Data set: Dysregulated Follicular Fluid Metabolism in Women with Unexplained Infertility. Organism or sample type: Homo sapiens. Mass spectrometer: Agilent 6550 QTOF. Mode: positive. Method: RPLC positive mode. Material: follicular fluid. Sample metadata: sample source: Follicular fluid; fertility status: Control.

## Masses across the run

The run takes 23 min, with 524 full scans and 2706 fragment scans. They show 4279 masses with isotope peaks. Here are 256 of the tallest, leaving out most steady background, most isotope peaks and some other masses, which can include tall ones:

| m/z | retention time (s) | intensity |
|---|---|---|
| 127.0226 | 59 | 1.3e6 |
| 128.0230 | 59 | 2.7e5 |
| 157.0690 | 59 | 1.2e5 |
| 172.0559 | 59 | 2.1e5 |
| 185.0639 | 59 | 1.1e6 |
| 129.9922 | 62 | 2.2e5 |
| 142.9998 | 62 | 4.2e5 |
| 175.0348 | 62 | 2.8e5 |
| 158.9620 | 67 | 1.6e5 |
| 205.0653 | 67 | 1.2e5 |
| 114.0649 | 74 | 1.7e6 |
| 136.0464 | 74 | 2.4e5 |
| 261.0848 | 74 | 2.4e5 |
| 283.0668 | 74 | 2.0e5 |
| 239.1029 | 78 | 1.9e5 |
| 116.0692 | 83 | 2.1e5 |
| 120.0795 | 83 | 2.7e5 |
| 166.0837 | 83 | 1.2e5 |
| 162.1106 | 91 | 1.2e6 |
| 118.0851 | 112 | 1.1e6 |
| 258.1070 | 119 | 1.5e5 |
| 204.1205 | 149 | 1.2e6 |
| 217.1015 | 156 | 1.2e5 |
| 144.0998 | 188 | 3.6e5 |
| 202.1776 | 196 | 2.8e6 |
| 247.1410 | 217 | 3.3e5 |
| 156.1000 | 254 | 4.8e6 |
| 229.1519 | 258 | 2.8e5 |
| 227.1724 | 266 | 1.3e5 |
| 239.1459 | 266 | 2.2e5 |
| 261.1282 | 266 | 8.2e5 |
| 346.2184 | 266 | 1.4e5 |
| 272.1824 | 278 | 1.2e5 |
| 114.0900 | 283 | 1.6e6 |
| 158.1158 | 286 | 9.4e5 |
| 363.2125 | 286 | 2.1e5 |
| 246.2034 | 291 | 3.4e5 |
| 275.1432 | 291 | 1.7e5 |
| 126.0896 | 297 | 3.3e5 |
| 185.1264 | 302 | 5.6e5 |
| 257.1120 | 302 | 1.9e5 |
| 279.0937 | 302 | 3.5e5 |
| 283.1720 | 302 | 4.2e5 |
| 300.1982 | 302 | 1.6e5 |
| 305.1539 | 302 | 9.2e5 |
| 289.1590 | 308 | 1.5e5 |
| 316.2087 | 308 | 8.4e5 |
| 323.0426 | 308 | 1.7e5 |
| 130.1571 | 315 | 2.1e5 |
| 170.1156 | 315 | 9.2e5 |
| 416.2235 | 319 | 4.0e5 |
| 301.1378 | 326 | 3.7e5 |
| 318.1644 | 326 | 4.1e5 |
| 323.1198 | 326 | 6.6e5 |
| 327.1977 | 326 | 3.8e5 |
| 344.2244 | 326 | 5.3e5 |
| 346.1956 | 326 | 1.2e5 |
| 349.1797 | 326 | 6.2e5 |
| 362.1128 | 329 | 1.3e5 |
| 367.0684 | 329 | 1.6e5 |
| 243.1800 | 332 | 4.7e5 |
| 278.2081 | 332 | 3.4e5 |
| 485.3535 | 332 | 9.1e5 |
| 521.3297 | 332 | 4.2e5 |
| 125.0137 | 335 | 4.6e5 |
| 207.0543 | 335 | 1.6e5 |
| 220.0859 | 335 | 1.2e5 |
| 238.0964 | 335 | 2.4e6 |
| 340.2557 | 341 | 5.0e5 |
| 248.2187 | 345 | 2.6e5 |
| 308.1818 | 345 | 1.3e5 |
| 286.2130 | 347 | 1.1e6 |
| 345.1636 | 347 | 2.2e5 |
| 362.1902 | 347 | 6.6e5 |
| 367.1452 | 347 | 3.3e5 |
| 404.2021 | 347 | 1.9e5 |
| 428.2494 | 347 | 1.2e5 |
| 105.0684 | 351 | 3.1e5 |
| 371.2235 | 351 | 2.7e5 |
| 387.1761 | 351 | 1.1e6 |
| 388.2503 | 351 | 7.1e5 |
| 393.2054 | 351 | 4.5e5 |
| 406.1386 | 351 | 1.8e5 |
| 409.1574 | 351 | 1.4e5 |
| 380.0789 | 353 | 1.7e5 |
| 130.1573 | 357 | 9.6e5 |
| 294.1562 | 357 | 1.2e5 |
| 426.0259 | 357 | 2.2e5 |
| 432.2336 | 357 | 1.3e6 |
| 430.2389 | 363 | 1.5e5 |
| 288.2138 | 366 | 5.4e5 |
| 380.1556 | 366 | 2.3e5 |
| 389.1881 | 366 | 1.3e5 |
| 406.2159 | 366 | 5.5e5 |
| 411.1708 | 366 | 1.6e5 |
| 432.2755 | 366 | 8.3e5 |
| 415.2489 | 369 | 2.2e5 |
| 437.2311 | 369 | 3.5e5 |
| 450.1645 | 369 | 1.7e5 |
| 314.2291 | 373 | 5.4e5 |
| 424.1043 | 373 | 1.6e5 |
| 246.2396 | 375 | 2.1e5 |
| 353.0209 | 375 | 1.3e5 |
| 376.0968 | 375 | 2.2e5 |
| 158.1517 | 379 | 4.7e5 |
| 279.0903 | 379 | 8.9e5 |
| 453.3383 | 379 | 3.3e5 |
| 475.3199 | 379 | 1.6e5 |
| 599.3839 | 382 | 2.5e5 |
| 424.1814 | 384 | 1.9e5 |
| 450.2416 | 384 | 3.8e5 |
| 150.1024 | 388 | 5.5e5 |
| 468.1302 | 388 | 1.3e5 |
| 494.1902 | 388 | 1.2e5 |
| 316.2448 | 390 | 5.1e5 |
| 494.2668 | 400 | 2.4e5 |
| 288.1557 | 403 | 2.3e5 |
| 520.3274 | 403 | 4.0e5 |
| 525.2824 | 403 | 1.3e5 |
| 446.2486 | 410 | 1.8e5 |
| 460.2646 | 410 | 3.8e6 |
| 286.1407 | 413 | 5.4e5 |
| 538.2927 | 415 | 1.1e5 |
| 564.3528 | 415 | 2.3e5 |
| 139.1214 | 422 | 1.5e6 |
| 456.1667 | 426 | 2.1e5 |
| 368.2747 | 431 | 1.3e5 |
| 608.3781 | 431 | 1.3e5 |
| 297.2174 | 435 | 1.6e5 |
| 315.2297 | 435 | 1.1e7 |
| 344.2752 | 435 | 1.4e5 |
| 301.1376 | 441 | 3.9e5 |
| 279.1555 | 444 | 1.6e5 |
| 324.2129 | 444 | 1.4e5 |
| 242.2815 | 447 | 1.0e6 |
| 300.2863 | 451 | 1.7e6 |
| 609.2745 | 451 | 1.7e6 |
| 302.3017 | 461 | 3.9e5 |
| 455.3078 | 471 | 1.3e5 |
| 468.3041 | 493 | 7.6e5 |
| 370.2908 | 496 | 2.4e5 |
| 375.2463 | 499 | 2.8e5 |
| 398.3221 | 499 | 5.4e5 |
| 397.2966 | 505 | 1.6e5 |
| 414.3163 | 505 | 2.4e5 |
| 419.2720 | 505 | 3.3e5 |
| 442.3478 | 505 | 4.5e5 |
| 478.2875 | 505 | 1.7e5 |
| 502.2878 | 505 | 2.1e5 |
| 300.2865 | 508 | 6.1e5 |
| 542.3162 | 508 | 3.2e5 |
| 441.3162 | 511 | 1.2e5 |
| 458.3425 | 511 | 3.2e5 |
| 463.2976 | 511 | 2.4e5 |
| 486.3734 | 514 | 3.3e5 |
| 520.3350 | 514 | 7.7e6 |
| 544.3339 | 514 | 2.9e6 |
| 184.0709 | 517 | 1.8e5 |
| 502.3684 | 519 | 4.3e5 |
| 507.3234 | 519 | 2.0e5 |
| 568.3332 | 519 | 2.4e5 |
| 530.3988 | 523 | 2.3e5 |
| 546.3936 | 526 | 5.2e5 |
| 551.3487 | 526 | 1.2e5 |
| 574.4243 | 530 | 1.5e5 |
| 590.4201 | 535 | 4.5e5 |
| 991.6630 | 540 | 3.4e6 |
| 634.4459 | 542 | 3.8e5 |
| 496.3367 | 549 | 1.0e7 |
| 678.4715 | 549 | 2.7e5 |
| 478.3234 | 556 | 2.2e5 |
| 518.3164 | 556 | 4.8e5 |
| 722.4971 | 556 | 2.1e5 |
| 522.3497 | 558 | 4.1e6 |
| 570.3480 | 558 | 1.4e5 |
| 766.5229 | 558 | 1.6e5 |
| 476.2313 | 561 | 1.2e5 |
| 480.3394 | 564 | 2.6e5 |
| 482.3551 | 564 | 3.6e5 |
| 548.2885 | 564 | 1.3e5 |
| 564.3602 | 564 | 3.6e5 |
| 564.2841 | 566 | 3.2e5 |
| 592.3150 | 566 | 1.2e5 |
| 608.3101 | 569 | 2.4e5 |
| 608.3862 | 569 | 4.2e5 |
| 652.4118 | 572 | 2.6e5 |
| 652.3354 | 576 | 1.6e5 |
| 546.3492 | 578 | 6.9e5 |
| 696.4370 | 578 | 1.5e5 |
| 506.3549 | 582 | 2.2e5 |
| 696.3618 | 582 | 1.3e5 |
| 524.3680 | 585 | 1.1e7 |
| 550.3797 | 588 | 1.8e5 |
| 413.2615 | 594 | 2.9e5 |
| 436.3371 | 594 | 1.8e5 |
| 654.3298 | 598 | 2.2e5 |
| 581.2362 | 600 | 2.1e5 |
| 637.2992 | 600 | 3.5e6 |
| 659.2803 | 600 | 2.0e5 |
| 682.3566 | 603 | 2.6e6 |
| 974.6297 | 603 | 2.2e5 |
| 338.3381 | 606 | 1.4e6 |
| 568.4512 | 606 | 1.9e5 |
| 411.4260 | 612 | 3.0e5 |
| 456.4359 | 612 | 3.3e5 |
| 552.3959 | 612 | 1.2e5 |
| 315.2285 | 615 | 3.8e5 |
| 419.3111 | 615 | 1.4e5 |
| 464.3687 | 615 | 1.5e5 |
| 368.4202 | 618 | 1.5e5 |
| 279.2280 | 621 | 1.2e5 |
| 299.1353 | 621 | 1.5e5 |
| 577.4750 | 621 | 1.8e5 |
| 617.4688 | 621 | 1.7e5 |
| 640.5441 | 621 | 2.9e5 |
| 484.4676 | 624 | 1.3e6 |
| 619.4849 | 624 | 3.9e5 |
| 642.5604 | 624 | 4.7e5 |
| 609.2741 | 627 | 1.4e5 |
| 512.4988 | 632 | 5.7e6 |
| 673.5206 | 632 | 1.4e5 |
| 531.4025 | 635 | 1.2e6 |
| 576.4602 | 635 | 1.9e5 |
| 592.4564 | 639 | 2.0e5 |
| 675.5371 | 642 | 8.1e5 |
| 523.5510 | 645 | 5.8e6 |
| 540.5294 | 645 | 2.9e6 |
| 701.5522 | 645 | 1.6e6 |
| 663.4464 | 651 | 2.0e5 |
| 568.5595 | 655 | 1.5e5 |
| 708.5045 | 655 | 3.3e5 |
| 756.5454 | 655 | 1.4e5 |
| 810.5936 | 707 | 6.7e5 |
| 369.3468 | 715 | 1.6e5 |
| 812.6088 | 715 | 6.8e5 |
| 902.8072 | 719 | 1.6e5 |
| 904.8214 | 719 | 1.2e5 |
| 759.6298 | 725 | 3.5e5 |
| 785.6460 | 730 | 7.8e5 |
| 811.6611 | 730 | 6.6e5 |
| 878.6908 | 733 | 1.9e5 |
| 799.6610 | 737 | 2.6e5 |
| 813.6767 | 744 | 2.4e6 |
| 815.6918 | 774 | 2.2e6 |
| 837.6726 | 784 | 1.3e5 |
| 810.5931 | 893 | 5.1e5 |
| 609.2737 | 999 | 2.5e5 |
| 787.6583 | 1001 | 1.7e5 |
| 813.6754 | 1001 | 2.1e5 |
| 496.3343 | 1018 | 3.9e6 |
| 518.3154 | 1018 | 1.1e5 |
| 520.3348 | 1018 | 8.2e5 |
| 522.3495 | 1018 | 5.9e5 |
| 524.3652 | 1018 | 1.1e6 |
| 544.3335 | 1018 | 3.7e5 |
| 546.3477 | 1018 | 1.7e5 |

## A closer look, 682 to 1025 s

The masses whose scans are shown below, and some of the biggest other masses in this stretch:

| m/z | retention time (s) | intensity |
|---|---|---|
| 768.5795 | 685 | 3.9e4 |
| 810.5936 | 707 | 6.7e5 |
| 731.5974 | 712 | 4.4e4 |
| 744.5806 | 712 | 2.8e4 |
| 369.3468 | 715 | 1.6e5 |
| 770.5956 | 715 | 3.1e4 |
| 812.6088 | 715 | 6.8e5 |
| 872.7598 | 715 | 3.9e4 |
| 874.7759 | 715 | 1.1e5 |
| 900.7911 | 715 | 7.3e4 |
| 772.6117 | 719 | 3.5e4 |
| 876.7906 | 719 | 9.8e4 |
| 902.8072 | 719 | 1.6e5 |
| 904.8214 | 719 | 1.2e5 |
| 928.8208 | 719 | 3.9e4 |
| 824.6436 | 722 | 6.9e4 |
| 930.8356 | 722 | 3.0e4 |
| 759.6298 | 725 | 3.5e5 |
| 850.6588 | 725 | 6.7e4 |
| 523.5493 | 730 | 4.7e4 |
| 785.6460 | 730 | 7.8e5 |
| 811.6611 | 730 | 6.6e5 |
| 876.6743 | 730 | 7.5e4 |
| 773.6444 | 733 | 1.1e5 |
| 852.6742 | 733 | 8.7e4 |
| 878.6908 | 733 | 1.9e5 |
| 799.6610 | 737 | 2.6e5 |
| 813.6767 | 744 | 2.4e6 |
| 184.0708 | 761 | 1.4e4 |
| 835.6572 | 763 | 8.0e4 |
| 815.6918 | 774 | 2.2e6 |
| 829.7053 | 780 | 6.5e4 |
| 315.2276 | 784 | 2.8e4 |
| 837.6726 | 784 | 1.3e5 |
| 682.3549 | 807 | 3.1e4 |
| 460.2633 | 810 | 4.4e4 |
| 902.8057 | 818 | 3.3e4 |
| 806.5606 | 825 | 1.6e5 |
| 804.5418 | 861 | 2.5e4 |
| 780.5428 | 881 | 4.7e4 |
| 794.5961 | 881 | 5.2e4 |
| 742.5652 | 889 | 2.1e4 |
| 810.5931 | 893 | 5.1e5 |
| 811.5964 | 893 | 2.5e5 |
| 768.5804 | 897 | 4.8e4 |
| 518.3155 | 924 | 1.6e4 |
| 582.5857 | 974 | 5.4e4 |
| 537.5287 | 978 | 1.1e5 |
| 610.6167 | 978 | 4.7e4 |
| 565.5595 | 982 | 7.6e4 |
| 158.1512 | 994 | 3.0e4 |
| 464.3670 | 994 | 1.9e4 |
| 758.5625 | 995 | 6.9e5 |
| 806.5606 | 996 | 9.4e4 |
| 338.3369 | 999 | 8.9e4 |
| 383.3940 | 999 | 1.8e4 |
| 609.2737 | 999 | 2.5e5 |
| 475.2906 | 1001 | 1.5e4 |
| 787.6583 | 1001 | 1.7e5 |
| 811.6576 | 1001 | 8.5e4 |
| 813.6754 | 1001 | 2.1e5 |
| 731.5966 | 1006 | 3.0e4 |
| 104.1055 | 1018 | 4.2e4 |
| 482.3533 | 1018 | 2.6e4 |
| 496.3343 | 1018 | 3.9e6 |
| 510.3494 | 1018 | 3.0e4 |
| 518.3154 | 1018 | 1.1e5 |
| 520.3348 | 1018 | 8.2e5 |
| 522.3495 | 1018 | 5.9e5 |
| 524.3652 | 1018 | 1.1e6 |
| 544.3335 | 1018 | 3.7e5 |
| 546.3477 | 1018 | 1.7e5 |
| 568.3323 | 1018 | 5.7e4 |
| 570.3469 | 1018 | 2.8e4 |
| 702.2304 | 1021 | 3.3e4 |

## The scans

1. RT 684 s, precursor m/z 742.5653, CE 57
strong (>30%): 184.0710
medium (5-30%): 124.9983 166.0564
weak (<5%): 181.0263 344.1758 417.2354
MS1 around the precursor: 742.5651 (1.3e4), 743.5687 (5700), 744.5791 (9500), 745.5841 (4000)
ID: Lipid: PC O-34:3 (C42H80NO7P, [M+H]+). Sum composition; the individual chains are not resolved.

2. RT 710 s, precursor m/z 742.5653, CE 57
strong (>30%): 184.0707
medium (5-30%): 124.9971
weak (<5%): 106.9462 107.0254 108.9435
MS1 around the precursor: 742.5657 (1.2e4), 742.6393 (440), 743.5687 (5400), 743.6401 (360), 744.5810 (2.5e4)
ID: Lipid: PC O-34:3 (C42H80NO7P, [M+H]+).

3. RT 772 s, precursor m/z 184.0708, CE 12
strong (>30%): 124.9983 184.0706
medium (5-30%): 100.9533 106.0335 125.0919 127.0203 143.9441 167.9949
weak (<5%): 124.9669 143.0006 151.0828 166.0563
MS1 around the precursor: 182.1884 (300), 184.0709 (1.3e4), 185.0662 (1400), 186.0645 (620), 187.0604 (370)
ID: The ion is C5H15NO4P+. A better scan would help confirm this.

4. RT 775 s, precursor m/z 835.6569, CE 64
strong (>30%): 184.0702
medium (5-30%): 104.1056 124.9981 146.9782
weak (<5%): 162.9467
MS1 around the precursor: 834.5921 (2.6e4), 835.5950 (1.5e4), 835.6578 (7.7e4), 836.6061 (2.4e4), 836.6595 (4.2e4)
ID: The ion is C47H93N2NaO6P+. Another ion of the same compound would help confirm this.

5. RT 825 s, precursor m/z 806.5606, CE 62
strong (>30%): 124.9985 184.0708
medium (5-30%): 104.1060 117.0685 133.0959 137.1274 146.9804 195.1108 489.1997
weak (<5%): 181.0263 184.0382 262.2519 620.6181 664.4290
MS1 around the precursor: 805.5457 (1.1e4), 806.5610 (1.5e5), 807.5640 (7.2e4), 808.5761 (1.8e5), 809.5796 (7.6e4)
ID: C46H81NO8P+; most likely C46H80NO8P as [M+H]+. No structure assigned. Class: Glycerophospholipids.

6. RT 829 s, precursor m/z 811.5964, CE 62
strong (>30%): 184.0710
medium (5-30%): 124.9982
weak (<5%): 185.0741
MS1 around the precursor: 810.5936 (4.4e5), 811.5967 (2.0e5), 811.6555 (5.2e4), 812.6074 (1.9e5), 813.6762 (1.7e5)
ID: Probably PC 38:4, C46H84NO8P, as [M+H]+. What was isolated is the M+1 isotope of that ion.

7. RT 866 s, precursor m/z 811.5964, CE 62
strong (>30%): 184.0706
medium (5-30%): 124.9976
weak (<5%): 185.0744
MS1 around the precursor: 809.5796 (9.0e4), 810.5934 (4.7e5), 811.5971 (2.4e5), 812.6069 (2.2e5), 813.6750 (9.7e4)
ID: The ion is C46H85NO8P+. What was isolated is the M+1 isotope of that ion.

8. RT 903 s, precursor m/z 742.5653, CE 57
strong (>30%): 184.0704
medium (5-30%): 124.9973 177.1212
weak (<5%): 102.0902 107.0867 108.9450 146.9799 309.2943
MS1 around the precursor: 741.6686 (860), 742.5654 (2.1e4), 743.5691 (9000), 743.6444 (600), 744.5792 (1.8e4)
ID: Best ion formula, uncertain: C42H81NO7P+. Another ion of the same compound would help confirm this.

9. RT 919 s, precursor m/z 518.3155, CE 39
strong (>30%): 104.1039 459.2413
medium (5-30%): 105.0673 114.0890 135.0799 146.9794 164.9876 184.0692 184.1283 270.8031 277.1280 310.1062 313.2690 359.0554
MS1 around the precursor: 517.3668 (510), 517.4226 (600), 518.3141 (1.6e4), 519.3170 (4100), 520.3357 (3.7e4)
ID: Best ion formula, uncertain: C24H50NNaO7P+. Much of the strong signal is not assigned to this ion.

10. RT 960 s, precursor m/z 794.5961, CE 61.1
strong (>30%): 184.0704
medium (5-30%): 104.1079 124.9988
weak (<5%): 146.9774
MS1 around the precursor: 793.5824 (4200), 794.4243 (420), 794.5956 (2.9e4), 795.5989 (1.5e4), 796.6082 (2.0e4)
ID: The ion is C46H85NO7P+. Class: Glycerophospholipids.

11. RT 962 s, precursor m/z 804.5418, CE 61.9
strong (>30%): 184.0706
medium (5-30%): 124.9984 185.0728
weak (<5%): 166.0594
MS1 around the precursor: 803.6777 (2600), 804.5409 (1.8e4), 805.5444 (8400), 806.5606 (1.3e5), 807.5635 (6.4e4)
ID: The ion is C46H79NO8P+.

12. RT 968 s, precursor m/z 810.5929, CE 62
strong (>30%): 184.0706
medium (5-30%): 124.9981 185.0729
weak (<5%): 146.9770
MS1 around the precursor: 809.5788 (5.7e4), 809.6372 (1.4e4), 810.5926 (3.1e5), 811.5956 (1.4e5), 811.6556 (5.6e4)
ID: The ion is C46H85NO8P+. Class: Glycerophospholipids.

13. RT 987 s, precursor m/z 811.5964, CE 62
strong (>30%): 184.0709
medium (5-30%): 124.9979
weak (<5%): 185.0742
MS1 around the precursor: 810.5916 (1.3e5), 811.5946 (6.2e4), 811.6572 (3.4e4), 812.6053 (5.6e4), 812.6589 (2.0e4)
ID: Probably PC 38:4, C46H84NO8P, as [M+H]+. What was isolated is the M+1 isotope of that ion.

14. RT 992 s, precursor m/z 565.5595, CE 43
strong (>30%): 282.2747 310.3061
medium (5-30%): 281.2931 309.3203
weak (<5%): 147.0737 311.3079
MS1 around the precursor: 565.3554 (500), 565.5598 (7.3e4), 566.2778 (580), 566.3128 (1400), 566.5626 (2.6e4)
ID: The ion is C36H73N2O2+. A better scan would help confirm this. Much of the strong signal is not assigned to this ion.

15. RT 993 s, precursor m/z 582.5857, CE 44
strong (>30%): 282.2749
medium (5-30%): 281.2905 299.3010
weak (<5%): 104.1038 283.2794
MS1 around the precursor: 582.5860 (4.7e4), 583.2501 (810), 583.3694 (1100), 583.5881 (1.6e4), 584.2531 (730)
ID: The ion is C36H76N3O2+. Another ion of the same compound would help confirm this. Much of the strong signal is not assigned to this ion.

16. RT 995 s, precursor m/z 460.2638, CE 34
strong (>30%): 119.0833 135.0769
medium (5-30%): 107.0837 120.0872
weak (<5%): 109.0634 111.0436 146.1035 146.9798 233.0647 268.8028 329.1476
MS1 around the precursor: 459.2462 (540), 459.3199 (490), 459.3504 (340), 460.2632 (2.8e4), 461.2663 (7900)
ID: The ion is C26H38NO6+. A better scan would help confirm this. Much of the strong signal is not assigned to this ion.

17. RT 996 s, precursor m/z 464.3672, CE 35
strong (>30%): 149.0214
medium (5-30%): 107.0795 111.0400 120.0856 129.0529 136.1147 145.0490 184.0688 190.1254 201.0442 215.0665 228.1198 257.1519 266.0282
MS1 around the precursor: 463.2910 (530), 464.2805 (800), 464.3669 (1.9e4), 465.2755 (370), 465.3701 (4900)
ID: Best ion formula, uncertain: C28H50NO4+. A better scan would help confirm this. Much of the strong signal is not assigned to this ion.

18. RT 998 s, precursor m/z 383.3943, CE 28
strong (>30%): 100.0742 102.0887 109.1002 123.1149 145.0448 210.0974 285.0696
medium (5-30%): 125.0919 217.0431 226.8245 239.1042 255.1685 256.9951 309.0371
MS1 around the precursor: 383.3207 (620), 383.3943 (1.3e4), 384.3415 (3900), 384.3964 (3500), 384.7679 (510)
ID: By mass alone: 123.1149 C9H15+, 109.1002 C8H13+.

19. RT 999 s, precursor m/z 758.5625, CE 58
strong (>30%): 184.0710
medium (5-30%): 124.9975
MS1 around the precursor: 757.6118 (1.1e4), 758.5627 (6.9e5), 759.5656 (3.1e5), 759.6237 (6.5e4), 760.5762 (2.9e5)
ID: C42H81NO8P+; most likely C42H80NO8P as [M+H]+. No structure assigned. Class: Glycerophospholipids.

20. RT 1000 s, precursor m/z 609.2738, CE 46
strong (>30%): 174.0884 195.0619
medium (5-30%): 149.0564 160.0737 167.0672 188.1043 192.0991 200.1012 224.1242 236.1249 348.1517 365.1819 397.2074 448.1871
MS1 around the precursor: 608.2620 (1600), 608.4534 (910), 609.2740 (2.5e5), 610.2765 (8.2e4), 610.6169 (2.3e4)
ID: The ion is C33H41N2O9+. A better scan would help confirm this.

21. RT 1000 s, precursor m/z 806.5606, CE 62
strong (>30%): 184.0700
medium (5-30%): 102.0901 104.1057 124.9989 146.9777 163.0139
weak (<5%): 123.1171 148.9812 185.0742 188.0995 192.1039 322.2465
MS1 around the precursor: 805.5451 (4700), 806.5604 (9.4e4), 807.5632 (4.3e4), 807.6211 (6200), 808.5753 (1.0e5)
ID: Best ion formula, uncertain: C46H81NO8P+. A better scan would help confirm this.

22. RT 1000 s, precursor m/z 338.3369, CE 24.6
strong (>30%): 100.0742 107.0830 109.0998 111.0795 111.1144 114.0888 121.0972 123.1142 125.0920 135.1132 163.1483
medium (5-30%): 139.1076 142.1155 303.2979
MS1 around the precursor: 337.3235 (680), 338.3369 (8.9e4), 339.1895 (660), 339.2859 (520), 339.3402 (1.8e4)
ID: By mass alone: 109.0998 C8H13+.

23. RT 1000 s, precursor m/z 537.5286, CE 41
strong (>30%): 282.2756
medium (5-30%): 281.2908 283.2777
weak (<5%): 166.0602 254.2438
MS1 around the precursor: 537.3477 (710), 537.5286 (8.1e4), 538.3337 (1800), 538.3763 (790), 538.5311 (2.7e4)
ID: The ion is C34H69N2O2+. A better scan would help confirm this.

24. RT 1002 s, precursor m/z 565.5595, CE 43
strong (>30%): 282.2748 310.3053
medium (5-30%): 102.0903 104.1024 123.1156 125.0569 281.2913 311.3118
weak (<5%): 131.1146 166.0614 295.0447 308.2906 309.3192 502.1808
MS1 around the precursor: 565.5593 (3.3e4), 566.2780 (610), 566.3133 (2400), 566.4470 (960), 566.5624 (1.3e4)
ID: The ion is C36H73N2O2+. A better scan would help confirm this. Much of the strong signal is not assigned to this ion.

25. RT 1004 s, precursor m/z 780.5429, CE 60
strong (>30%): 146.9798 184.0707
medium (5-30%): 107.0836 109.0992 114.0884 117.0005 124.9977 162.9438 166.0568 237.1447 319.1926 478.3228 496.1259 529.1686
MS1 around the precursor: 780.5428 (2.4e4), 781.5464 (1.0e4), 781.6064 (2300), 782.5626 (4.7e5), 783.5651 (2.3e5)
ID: The ion is C42H80NNaO8P+. Class: Glycerophospholipids. Another ion of the same compound would help confirm this.

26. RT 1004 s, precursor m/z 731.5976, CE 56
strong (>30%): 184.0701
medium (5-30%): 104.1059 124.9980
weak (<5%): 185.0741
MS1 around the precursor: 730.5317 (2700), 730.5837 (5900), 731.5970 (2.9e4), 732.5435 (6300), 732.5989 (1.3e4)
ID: The ion is C41H84N2O6P+. A better scan would help confirm this.

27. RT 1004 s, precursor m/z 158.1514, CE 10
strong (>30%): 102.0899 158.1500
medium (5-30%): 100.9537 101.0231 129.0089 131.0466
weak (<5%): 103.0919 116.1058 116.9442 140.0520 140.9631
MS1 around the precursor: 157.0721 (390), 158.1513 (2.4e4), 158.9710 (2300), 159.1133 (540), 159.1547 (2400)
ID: Losses from the precursor: C3H6 to 116.1058, C4H8 to 102.0899.

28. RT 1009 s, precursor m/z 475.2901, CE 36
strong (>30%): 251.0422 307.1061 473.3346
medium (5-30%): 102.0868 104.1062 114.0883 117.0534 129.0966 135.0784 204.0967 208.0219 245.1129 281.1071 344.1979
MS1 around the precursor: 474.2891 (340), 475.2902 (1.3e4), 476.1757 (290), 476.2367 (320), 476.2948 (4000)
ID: By mass alone: 117.0534 C5H9O3+, 104.1062 C5H14NO+. Often a marker: 104.1062 (choline); isomers are possible.

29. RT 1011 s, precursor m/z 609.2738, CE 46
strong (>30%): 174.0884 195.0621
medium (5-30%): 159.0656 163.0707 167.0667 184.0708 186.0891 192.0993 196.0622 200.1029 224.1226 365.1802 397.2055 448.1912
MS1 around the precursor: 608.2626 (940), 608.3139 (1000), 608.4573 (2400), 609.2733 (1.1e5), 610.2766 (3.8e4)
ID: The ion is C33H41N2O9+.

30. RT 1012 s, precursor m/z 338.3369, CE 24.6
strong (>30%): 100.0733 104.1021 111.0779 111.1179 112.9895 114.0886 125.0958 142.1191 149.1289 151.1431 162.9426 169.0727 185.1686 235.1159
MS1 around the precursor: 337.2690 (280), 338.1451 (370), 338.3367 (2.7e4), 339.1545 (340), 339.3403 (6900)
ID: By mass alone: 125.0958 C8H13O+.

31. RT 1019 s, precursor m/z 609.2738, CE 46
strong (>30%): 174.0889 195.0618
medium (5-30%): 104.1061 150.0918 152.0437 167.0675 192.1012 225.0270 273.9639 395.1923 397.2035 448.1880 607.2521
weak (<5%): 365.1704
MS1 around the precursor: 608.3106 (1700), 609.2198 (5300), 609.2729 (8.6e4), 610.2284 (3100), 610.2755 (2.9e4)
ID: The ion is C33H41N2O9+.

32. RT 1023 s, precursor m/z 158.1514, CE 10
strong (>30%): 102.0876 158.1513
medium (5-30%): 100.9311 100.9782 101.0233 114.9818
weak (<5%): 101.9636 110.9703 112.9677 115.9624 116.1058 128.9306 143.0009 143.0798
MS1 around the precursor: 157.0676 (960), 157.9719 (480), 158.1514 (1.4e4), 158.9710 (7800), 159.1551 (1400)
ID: Losses from the precursor: C3H6 to 116.1058.

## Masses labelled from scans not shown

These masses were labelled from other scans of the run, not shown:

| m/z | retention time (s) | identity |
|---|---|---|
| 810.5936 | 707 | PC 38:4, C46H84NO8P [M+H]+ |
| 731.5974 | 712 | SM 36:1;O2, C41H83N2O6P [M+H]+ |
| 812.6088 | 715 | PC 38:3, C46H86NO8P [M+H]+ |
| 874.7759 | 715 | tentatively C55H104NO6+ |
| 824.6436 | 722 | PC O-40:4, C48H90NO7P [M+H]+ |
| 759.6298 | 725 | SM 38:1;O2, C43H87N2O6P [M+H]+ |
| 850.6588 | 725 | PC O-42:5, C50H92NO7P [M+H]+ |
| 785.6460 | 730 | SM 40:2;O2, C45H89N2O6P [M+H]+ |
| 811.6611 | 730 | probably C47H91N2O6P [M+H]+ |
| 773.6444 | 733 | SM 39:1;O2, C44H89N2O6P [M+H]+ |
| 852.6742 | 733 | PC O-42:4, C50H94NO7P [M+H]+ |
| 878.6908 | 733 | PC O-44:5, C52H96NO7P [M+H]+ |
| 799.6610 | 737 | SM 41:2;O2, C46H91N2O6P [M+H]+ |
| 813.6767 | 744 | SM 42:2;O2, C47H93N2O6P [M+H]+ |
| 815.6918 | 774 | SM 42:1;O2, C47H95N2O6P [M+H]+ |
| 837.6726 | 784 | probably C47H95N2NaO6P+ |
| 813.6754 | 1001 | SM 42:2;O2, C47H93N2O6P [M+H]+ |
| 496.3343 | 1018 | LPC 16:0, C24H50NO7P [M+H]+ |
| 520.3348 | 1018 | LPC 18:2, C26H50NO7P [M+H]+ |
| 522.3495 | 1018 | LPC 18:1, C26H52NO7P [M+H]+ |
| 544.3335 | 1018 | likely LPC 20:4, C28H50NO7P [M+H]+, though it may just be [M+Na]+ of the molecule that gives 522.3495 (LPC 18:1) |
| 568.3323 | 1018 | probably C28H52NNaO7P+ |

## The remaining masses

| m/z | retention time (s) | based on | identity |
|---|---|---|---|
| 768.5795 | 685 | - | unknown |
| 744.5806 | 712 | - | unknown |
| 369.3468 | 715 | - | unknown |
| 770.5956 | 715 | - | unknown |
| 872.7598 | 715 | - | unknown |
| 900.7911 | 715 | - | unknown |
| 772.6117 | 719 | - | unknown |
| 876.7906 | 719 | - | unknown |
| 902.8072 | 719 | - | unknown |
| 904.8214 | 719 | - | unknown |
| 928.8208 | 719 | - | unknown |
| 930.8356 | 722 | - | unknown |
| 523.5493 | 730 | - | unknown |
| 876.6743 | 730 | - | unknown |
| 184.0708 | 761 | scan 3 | probably C5H15NO4P+ |
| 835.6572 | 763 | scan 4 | probably C47H93N2NaO6P+ |
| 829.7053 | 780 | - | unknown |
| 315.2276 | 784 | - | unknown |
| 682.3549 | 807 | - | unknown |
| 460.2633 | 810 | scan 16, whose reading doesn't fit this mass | unknown |
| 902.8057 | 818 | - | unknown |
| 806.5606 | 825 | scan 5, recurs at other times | probably C46H80NO8P [M+H]+ (perhaps background, or a peak's tail) |
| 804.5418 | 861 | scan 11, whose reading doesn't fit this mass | unknown |
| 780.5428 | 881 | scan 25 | probably C42H80NNaO8P+ |
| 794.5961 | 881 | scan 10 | C46H85NO7P+ |
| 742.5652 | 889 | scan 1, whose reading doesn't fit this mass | unknown |
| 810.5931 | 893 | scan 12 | C46H85NO8P+ |
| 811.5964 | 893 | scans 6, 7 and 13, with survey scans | probably an isotope peak of 810.5931 |
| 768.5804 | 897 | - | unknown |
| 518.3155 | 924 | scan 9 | tentatively C24H50NNaO7P+ (the spectrum may be mixed) |
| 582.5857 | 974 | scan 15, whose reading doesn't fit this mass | unknown |
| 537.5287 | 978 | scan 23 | probably C34H69N2O2+ |
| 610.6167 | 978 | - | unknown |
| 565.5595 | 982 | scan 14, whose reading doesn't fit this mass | unknown |
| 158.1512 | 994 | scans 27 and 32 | unknown |
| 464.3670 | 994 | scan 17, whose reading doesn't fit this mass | unknown |
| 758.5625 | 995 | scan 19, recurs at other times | probably C42H80NO8P [M+H]+ (perhaps background, or a peak's tail) |
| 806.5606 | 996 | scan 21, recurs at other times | tentatively C46H81NO8P+ (perhaps background, or a peak's tail) |
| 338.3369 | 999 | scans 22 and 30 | unknown |
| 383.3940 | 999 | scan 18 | unknown |
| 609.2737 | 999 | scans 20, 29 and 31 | probably C33H41N2O9+ |
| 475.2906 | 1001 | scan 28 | unknown |
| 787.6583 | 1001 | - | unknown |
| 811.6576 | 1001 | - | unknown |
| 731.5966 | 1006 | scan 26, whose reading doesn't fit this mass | unknown |
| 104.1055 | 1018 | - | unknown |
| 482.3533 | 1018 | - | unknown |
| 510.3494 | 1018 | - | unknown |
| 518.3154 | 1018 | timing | probably [M+Na]+ of the molecule that gives 496.3343 (LPC 16:0) |
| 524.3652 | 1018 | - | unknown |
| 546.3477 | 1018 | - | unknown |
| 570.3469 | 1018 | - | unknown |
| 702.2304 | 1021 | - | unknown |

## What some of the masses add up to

- At 1018 s, 2 masses probably come from one molecule, LPC 16:0 (C24H50NO7P): 496.3343 [M+H]+ and 518.3154 [M+Na]+.